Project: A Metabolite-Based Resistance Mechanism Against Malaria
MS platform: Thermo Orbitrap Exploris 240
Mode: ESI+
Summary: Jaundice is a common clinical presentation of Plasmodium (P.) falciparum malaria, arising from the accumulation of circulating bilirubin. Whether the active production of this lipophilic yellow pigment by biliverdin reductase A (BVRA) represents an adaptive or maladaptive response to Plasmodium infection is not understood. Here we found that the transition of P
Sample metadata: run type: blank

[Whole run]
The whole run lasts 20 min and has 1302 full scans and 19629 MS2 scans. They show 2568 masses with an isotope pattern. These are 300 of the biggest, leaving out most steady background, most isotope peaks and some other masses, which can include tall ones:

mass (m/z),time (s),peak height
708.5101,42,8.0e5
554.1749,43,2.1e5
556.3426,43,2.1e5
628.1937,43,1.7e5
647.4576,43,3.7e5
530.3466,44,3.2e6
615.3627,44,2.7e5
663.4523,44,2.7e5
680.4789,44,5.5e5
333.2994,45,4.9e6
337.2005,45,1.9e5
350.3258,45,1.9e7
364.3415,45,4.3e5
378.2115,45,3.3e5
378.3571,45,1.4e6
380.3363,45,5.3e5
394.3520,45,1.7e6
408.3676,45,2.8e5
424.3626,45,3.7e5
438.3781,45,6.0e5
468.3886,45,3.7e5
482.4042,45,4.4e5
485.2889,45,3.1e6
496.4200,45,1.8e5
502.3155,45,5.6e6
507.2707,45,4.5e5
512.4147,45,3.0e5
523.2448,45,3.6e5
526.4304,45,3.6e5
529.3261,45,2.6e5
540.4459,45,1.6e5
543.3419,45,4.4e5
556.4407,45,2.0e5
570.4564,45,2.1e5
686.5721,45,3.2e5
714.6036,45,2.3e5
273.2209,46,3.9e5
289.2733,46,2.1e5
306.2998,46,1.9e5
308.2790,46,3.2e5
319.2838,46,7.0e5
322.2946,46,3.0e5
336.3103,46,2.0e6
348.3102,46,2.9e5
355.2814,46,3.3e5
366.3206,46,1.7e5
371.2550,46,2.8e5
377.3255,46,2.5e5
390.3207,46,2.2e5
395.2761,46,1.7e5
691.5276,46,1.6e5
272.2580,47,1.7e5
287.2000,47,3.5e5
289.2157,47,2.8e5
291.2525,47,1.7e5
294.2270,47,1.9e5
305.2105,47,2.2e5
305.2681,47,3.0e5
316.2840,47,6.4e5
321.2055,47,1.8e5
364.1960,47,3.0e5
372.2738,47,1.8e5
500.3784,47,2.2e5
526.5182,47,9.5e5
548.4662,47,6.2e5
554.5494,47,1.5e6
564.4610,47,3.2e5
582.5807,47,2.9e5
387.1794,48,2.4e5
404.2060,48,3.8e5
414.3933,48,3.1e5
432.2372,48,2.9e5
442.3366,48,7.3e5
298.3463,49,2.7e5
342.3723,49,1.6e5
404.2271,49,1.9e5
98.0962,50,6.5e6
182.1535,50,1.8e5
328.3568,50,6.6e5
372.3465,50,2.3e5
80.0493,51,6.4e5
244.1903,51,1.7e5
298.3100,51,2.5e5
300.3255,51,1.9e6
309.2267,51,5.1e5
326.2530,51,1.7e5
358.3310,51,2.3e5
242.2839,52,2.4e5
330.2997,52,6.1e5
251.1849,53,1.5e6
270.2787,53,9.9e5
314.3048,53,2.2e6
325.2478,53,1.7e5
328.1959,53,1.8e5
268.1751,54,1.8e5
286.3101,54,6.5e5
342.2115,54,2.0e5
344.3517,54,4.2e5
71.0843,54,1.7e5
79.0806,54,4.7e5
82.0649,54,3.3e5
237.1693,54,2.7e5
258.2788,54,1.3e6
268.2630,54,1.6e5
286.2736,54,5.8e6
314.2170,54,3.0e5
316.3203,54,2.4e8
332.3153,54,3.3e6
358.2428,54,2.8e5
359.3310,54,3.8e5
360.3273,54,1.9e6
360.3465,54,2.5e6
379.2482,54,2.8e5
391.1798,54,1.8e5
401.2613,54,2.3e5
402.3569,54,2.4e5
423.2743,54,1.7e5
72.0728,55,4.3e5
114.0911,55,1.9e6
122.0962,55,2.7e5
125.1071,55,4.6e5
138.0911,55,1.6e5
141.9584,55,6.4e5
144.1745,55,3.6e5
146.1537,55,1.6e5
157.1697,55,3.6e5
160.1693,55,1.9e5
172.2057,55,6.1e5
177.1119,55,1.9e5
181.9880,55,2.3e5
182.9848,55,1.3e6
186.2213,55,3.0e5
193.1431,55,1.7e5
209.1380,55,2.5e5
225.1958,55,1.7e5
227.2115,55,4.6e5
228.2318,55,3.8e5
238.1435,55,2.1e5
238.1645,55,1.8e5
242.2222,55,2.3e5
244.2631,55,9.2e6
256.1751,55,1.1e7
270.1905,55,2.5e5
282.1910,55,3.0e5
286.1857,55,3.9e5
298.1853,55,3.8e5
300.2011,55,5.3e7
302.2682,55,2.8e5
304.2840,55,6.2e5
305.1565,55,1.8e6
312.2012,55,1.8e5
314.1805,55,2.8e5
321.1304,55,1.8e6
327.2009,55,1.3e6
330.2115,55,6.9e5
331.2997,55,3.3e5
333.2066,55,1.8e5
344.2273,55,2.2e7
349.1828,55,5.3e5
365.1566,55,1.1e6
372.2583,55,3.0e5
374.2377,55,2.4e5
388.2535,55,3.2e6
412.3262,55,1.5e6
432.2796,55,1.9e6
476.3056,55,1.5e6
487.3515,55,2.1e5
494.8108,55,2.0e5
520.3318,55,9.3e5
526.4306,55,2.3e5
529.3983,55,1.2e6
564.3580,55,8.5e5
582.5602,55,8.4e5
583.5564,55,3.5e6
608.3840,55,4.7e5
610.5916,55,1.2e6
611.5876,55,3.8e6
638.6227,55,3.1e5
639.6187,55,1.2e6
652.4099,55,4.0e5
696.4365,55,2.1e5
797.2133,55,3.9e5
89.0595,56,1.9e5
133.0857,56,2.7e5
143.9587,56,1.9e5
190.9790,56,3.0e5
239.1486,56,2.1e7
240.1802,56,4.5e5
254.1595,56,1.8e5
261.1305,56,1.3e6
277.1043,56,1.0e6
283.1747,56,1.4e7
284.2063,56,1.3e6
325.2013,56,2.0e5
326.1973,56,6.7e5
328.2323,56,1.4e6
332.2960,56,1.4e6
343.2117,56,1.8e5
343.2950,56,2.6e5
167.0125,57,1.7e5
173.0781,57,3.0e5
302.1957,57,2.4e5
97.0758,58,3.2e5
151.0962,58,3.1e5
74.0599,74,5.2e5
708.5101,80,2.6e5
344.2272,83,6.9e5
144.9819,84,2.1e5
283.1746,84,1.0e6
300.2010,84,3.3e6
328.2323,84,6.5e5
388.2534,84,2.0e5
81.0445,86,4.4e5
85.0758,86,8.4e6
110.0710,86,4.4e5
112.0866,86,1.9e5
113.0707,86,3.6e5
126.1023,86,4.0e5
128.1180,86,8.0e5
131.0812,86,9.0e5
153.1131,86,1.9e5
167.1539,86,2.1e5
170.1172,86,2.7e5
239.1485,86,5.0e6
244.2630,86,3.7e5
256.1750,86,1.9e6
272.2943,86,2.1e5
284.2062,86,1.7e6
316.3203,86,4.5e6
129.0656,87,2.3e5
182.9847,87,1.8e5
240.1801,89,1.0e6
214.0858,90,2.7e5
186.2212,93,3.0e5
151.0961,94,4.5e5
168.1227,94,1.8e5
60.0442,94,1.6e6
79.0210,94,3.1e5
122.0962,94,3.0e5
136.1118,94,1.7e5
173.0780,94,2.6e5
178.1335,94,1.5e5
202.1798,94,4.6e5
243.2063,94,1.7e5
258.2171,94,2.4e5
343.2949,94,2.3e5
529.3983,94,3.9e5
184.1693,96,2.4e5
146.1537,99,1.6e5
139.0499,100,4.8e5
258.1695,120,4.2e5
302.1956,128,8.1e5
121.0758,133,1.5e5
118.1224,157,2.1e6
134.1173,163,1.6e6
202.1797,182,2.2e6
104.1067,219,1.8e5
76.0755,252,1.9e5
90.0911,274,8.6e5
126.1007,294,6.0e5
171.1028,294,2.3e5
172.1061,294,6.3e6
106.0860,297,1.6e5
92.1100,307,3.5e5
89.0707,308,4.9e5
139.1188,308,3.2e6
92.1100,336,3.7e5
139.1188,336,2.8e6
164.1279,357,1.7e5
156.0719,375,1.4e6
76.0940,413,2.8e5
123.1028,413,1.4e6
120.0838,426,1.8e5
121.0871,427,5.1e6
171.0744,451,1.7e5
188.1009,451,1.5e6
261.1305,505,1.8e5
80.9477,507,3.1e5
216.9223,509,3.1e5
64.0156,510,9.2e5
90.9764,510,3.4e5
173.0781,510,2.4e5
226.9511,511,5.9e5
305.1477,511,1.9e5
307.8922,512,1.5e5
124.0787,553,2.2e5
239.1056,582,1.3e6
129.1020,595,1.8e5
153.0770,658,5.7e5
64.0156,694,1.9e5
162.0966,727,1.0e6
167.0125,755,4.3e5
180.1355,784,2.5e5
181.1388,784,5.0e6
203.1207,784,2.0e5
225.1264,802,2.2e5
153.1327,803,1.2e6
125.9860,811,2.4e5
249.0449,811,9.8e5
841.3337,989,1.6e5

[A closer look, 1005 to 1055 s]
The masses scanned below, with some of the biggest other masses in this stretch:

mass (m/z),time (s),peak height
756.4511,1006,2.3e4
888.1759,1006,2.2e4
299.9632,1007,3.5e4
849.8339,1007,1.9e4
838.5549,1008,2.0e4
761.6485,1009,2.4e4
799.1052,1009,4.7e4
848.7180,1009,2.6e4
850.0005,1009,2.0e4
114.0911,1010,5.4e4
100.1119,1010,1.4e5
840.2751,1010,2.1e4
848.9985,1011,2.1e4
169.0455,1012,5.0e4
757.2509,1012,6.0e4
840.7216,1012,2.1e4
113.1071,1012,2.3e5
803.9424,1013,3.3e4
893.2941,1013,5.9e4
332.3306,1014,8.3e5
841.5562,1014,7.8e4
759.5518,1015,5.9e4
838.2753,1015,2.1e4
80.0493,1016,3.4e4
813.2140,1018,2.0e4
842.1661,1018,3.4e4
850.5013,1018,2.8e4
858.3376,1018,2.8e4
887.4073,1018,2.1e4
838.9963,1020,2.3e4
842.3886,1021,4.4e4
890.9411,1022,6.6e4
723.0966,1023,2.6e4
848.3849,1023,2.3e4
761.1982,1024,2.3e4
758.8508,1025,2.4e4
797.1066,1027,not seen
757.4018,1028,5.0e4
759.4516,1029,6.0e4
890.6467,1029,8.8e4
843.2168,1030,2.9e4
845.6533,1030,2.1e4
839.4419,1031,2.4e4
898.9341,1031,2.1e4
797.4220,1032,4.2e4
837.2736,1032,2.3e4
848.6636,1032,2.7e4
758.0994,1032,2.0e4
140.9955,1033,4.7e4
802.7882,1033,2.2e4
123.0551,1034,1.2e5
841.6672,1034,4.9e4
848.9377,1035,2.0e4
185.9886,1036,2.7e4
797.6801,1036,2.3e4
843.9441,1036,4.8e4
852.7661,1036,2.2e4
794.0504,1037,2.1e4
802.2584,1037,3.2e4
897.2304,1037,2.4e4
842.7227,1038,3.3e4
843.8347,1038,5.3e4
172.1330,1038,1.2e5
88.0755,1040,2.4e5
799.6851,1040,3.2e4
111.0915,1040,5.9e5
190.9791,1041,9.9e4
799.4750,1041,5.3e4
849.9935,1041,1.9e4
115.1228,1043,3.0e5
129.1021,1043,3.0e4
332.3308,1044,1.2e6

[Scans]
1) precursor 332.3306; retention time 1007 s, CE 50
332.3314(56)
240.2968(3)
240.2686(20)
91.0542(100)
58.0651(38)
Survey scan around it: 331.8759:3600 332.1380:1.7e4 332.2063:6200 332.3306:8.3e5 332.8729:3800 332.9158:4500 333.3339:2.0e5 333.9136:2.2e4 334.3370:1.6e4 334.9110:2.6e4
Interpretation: Ion formula C23H42N+; adduct and structure open. Likely class: Benzene and substituted derivatives.
Peaks: 58.0651 C3H8N+; 91.0542 C7H7+; 240.2686 C16H34N+ (loss of C7H8); 332.3314 precursor

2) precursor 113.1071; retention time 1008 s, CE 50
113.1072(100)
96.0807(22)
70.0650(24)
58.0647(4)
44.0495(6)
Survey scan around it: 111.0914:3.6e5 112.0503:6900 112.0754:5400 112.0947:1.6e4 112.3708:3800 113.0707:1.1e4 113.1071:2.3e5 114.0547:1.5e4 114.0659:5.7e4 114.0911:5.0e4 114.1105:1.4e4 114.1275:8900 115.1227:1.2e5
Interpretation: Likely formula C6H12N2 ([M+H]+, ion C6H13N2+).
Peaks: 44.0495 C2H6N+ (loss of C4H7N); 58.0647 C3H8N+ (loss of C3H5N); 70.0650 C4H8N+ (loss of C2H5N); 96.0807 C6H10N+ (loss of NH3); 113.1072 precursor

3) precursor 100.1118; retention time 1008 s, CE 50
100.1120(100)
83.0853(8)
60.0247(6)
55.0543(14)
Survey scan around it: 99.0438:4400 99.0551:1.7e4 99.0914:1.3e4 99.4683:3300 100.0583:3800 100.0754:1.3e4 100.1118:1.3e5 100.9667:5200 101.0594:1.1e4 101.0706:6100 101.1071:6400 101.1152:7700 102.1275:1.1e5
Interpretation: Ion formula C6H14N+; adduct and structure open.
Peaks: 55.0543 C4H7+ (loss of C2H7N); 83.0853 C6H11+ (loss of NH3); 100.1120 precursor

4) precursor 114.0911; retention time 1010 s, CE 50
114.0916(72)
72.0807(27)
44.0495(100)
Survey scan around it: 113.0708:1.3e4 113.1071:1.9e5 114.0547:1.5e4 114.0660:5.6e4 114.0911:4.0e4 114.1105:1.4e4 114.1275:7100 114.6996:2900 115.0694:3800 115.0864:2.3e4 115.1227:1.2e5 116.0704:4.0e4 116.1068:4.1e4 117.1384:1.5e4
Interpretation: Ion formula C6H12NO+; adduct and structure open.
Peaks: 44.0495 C2H6N+ (loss of C4H6O); 72.0807 C4H10N+ (loss of C2H2O); 114.0916 precursor

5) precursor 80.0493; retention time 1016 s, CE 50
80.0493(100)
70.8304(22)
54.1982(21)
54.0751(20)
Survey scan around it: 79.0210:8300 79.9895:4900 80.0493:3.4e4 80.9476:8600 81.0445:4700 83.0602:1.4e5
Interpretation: Ion formula C5H6N+; adduct and structure open. May be an in-source fragment.

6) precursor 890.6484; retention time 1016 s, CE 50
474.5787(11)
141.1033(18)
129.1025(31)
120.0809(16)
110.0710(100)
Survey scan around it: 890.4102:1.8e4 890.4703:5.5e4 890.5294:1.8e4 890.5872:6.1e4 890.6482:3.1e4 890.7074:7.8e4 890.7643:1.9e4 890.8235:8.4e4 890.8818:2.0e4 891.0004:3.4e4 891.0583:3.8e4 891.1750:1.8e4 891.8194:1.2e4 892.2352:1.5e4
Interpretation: Formula: undetermined. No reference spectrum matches. The spectrum may be mixed.

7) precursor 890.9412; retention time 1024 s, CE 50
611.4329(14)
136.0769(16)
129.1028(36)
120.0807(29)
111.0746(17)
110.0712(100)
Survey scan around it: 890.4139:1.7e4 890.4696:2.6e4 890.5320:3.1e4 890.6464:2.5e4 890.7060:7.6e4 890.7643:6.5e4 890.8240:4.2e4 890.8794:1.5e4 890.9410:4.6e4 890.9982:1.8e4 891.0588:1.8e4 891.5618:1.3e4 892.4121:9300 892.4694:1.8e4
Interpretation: Formula: undetermined. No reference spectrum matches. The spectrum may be mixed.

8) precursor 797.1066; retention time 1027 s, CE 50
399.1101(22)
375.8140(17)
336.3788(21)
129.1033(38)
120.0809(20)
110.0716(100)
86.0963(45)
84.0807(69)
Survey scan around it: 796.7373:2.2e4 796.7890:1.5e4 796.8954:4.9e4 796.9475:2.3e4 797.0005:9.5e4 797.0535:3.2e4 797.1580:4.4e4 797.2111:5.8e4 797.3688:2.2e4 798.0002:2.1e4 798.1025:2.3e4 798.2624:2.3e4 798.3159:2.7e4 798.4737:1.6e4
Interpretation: Formula: undetermined. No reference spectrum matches.

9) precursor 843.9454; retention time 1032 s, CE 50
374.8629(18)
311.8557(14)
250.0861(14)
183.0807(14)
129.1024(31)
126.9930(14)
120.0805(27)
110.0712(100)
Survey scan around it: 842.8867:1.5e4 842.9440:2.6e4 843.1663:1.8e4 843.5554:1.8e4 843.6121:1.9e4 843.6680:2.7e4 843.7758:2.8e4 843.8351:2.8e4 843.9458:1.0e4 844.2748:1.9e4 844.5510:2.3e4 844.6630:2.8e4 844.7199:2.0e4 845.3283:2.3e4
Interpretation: Formula: undetermined. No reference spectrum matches. The spectrum may be mixed.

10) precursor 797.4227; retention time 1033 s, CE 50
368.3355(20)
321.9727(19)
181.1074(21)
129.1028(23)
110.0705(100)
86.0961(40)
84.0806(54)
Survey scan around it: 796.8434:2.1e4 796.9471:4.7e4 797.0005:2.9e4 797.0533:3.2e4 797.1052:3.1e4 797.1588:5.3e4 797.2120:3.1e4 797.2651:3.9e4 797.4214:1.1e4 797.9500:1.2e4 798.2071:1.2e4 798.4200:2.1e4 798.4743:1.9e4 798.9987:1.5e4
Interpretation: Formula: undetermined. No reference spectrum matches. The spectrum may be mixed.

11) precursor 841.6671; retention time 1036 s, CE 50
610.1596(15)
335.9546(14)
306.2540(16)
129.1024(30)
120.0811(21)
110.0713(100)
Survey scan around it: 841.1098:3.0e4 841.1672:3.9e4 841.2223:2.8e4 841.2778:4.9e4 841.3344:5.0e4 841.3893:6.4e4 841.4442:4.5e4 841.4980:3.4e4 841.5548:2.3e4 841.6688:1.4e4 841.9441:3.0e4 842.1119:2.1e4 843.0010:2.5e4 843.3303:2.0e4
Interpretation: Formula: undetermined. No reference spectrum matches. The spectrum may be mixed.

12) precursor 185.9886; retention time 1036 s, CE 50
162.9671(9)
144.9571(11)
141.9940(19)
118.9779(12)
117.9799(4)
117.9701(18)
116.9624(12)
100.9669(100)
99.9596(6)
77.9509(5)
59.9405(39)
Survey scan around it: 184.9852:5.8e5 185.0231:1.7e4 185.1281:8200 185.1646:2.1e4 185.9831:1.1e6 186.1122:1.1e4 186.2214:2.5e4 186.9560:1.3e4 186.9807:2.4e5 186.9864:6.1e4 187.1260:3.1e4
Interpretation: Likely inorganic or metal-containing ion. The spectrum may be mixed.

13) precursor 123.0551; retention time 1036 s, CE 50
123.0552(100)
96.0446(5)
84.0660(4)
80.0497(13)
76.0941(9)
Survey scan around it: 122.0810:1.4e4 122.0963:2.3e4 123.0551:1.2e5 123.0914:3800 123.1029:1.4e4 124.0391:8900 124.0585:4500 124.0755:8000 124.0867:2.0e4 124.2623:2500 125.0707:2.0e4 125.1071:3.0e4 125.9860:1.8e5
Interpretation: Likely formula C6H6N2O ([M+H]+, ion C6H7N2O+).
Peaks: 80.0497 C5H6N+ (loss of HNCO); 96.0446 C5H6NO+ (loss of HCN); 123.0552 precursor

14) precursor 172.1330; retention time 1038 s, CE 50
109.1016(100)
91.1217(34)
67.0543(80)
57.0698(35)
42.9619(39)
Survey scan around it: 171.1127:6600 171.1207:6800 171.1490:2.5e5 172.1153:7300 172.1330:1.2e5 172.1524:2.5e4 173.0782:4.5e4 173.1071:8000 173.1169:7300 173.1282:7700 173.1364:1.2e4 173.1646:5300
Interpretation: Ion formula C9H18NO2+; adduct and structure open.
Peaks: 57.0698 C4H9+; 67.0543 C5H7+; 109.1016 C8H13+ (loss of CH5NO2)

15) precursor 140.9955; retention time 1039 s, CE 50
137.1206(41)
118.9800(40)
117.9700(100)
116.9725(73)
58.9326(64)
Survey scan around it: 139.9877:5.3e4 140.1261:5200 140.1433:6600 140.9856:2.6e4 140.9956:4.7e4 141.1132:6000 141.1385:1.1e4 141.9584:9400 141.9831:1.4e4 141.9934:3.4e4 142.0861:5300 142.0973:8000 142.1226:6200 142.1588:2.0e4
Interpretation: Likely inorganic or metal-containing ion. The spectrum may be mixed.

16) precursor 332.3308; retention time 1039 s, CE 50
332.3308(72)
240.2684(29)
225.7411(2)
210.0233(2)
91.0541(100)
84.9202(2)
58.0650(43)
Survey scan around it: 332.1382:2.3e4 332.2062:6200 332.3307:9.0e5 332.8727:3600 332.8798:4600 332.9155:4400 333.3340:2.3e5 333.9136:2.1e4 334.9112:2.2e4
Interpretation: Ion formula C23H42N+; adduct and structure open. Likely class: Benzene and substituted derivatives.
Peaks: 58.0650 C3H8N+; 91.0541 C7H7+; 240.2684 C16H34N+ (loss of C7H8); 332.3308 precursor

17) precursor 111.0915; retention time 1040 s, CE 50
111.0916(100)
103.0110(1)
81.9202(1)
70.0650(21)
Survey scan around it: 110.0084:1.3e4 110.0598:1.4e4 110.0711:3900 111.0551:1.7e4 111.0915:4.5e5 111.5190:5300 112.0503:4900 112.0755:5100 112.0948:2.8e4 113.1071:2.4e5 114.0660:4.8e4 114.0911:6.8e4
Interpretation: Ion formula C6H11N2+; adduct and structure open.
Peaks: 70.0650 C4H8N+ (loss of C2H3N); 111.0916 precursor

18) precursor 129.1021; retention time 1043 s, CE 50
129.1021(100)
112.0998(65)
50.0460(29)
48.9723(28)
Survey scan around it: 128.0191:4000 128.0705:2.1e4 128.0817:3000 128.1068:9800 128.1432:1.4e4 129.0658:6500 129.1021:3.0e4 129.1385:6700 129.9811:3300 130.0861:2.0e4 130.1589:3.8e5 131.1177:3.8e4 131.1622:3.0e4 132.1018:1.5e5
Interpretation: Ion formula C6H13N2O+; adduct and structure open.

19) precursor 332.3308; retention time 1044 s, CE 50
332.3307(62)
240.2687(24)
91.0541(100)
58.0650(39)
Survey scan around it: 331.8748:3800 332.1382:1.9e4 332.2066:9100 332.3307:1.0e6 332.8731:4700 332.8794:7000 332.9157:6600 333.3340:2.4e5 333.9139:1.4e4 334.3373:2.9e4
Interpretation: [M]+ of C23H42N: Benzyl-dimethyl-tetradecylammonium, CCCCCCCCCCCCCC[N+](C)(C)Cc1ccccc1, or an isomer much like it. Likely class: Benzene and substituted derivatives.
Peaks: 58.0650 C3H8N+; 91.0541 C7H7+; 240.2687 C16H34N+ (loss of C7H8); 332.3307 precursor

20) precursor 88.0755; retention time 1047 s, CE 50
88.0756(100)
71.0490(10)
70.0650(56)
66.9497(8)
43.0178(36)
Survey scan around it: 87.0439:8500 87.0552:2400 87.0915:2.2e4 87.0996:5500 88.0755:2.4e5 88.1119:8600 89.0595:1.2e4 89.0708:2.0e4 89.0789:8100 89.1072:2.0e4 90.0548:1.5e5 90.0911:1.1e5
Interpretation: Likely formula C4H9NO ([M+H]+, ion C4H10NO+).
Peaks: 43.0178 C2H3O+ (loss of C2H7N); 70.0650 C4H8N+ (loss of H2O); 71.0490 C4H7O+ (loss of NH3); 88.0756 precursor
Chance of each structure for C4H9NO [M+H]+: 3-aminobutan-2-one, CC(=O)C(C)N, p=12%; 4-iminobutan-2-ol, CC(O)CC=N, p=3%; none of these, p=85%

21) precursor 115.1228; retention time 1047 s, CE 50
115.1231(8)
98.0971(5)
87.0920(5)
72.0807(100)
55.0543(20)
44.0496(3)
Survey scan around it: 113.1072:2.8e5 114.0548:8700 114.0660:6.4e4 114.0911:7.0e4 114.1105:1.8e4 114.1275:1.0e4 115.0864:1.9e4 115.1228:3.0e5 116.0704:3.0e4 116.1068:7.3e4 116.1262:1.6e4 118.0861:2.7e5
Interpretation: Likely formula C6H14N2 ([M+H]+, ion C6H15N2+).
Peaks: 55.0543 C4H7+ (loss of C2H8N2); 72.0807 C4H10N+ (loss of C2H5N); 87.0920 C4H11N2+ (loss of C2H4); 98.0971 C6H12N+ (loss of NH3); 115.1231 precursor
Chance of each structure for C6H14N2 [M+H]+: 2,4,5-trimethylimidazolidine, CC1NC(C)C(C)N1, p=5%; 2-methyl-1,3-diazepane, CC1NCCCCN1, p=4%; N'-ethenylbutane-1,4-diamine, C=CNCCCCN, p=4%; 2-(aziridin-1-yl)-2-methylpropan-1-amine, CC(C)(CN)N1CC1, p=3%; none of these, p=84%

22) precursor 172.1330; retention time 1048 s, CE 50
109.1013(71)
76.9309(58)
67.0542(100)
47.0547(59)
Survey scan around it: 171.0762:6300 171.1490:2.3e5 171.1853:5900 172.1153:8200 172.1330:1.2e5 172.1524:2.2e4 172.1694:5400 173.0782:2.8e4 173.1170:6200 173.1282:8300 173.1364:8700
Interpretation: Ion formula C9H18NO2+; adduct and structure open.
Peaks: 67.0542 C5H7+; 109.1013 C8H13+ (loss of CH5NO2)

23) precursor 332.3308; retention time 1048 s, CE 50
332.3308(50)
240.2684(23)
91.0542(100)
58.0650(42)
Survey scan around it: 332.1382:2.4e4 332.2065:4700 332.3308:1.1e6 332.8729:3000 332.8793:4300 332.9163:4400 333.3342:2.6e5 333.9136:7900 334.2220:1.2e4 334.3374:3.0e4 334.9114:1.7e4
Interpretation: Ion formula C23H42N+; adduct and structure open. Likely class: Benzene and substituted derivatives.
Peaks: 58.0650 C3H8N+; 91.0542 C7H7+; 240.2684 C16H34N+ (loss of C7H8); 332.3308 precursor

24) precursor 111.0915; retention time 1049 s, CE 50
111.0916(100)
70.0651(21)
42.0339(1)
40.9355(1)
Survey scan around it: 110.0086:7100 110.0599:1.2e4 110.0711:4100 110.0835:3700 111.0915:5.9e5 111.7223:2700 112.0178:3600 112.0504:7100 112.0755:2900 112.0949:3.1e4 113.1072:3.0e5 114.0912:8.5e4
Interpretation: Ion formula C6H11N2+; adduct and structure open.
Peaks: 42.0339 C2H4N+ (loss of C4H7N); 70.0651 C4H8N+ (loss of C2H3N); 111.0916 precursor

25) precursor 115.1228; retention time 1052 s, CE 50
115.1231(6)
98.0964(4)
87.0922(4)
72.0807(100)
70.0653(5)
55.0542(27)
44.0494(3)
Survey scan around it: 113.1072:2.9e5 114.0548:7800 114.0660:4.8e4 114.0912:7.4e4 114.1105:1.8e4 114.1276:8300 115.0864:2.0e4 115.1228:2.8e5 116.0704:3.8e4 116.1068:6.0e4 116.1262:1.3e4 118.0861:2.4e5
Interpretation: Likely formula C6H14N2 ([M+H]+, ion C6H15N2+).
Peaks: 55.0542 C4H7+ (loss of C2H8N2); 70.0653 C4H8N+ (loss of C2H7N); 72.0807 C4H10N+ (loss of C2H5N); 115.1231 precursor
Chance of each structure for C6H14N2 [M+H]+: 2,4,5-trimethylimidazolidine, CC1NC(C)C(C)N1, p=5%; 2-methyl-1,3-diazepane, CC1NCCCCN1, p=4%; N'-ethenylbutane-1,4-diamine, C=CNCCCCN, p=4%; 2-(aziridin-1-yl)-2-methylpropan-1-amine, CC(C)(CN)N1CC1, p=3%; none of these, p=84%

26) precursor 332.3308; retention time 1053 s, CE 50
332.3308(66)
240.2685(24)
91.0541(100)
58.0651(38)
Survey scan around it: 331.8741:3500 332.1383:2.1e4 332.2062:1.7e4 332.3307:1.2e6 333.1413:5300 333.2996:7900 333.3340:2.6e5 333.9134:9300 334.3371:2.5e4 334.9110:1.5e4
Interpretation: Ion formula C23H42N+; adduct and structure open. Likely class: Benzene and substituted derivatives.
Peaks: 58.0651 C3H8N+; 91.0541 C7H7+; 240.2685 C16H34N+ (loss of C7H8); 332.3308 precursor

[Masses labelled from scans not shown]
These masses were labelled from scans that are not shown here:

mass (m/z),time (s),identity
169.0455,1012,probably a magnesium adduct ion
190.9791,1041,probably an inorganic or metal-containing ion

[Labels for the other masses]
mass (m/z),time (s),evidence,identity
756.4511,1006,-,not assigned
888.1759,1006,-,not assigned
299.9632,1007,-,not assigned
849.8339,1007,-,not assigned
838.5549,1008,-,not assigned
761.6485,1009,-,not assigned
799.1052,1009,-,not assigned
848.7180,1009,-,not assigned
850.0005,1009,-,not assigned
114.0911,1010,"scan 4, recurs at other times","C6H12NO+ (perhaps background, or a peak's tail)"
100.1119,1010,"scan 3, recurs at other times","C6H14N+ (perhaps background, or a peak's tail)"
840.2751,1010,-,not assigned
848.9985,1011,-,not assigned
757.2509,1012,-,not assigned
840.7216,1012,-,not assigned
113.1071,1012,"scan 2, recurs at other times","probably C6H12N2 [M+H]+ (perhaps background, or a peak's tail)"
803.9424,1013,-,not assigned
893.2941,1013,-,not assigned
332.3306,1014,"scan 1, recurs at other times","C23H42N+ (perhaps background, or a peak's tail)"
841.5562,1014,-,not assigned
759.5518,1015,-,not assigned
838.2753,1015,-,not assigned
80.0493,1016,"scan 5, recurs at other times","probably C5H6N+ (perhaps background, or a peak's tail)"
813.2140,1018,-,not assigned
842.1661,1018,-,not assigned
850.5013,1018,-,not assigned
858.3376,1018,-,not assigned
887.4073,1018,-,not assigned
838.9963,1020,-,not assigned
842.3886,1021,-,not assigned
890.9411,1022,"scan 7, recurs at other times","not assigned (perhaps background, or a peak's tail)"
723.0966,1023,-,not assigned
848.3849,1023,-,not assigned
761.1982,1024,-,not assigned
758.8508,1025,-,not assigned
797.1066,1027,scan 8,not assigned
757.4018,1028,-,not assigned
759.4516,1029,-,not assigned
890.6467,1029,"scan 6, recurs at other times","not assigned (perhaps background, or a peak's tail)"
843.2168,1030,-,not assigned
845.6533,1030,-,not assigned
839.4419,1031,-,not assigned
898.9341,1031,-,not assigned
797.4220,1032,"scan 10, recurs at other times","not assigned (perhaps background, or a peak's tail)"
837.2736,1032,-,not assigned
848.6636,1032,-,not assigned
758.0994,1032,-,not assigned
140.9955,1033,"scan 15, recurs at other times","probably an inorganic or metal-containing ion (perhaps background, or a peak's tail)"
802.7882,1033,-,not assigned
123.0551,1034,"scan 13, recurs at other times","probably C6H6N2O [M+H]+ (perhaps background, or a peak's tail)"
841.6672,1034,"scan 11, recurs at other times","not assigned (perhaps background, or a peak's tail)"
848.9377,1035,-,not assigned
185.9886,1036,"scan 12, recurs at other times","probably an inorganic or metal-containing ion (perhaps background, or a peak's tail)"
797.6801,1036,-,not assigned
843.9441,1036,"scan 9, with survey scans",probably an isotope peak of 843.6121
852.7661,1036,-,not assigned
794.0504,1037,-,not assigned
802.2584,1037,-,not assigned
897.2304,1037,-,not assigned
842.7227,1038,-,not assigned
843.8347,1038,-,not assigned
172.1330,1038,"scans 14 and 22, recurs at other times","C9H18NO2+ (perhaps background, or a peak's tail)"
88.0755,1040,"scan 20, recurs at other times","probably C4H9NO [M+H]+ (perhaps background, or a peak's tail)"
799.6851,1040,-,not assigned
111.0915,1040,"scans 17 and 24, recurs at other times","C6H11N2+ (perhaps background, or a peak's tail)"
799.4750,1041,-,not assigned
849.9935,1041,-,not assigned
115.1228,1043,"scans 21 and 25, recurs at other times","probably C6H14N2 [M+H]+ (perhaps background, or a peak's tail)"
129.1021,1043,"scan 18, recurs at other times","C6H13N2O+ (perhaps background, or a peak's tail)"
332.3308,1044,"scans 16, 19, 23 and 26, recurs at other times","Benzyl-dimethyl-tetradecylammonium or an isomer, C23H42N [M]+, usually a lab contaminant (perhaps background, or a peak's tail)"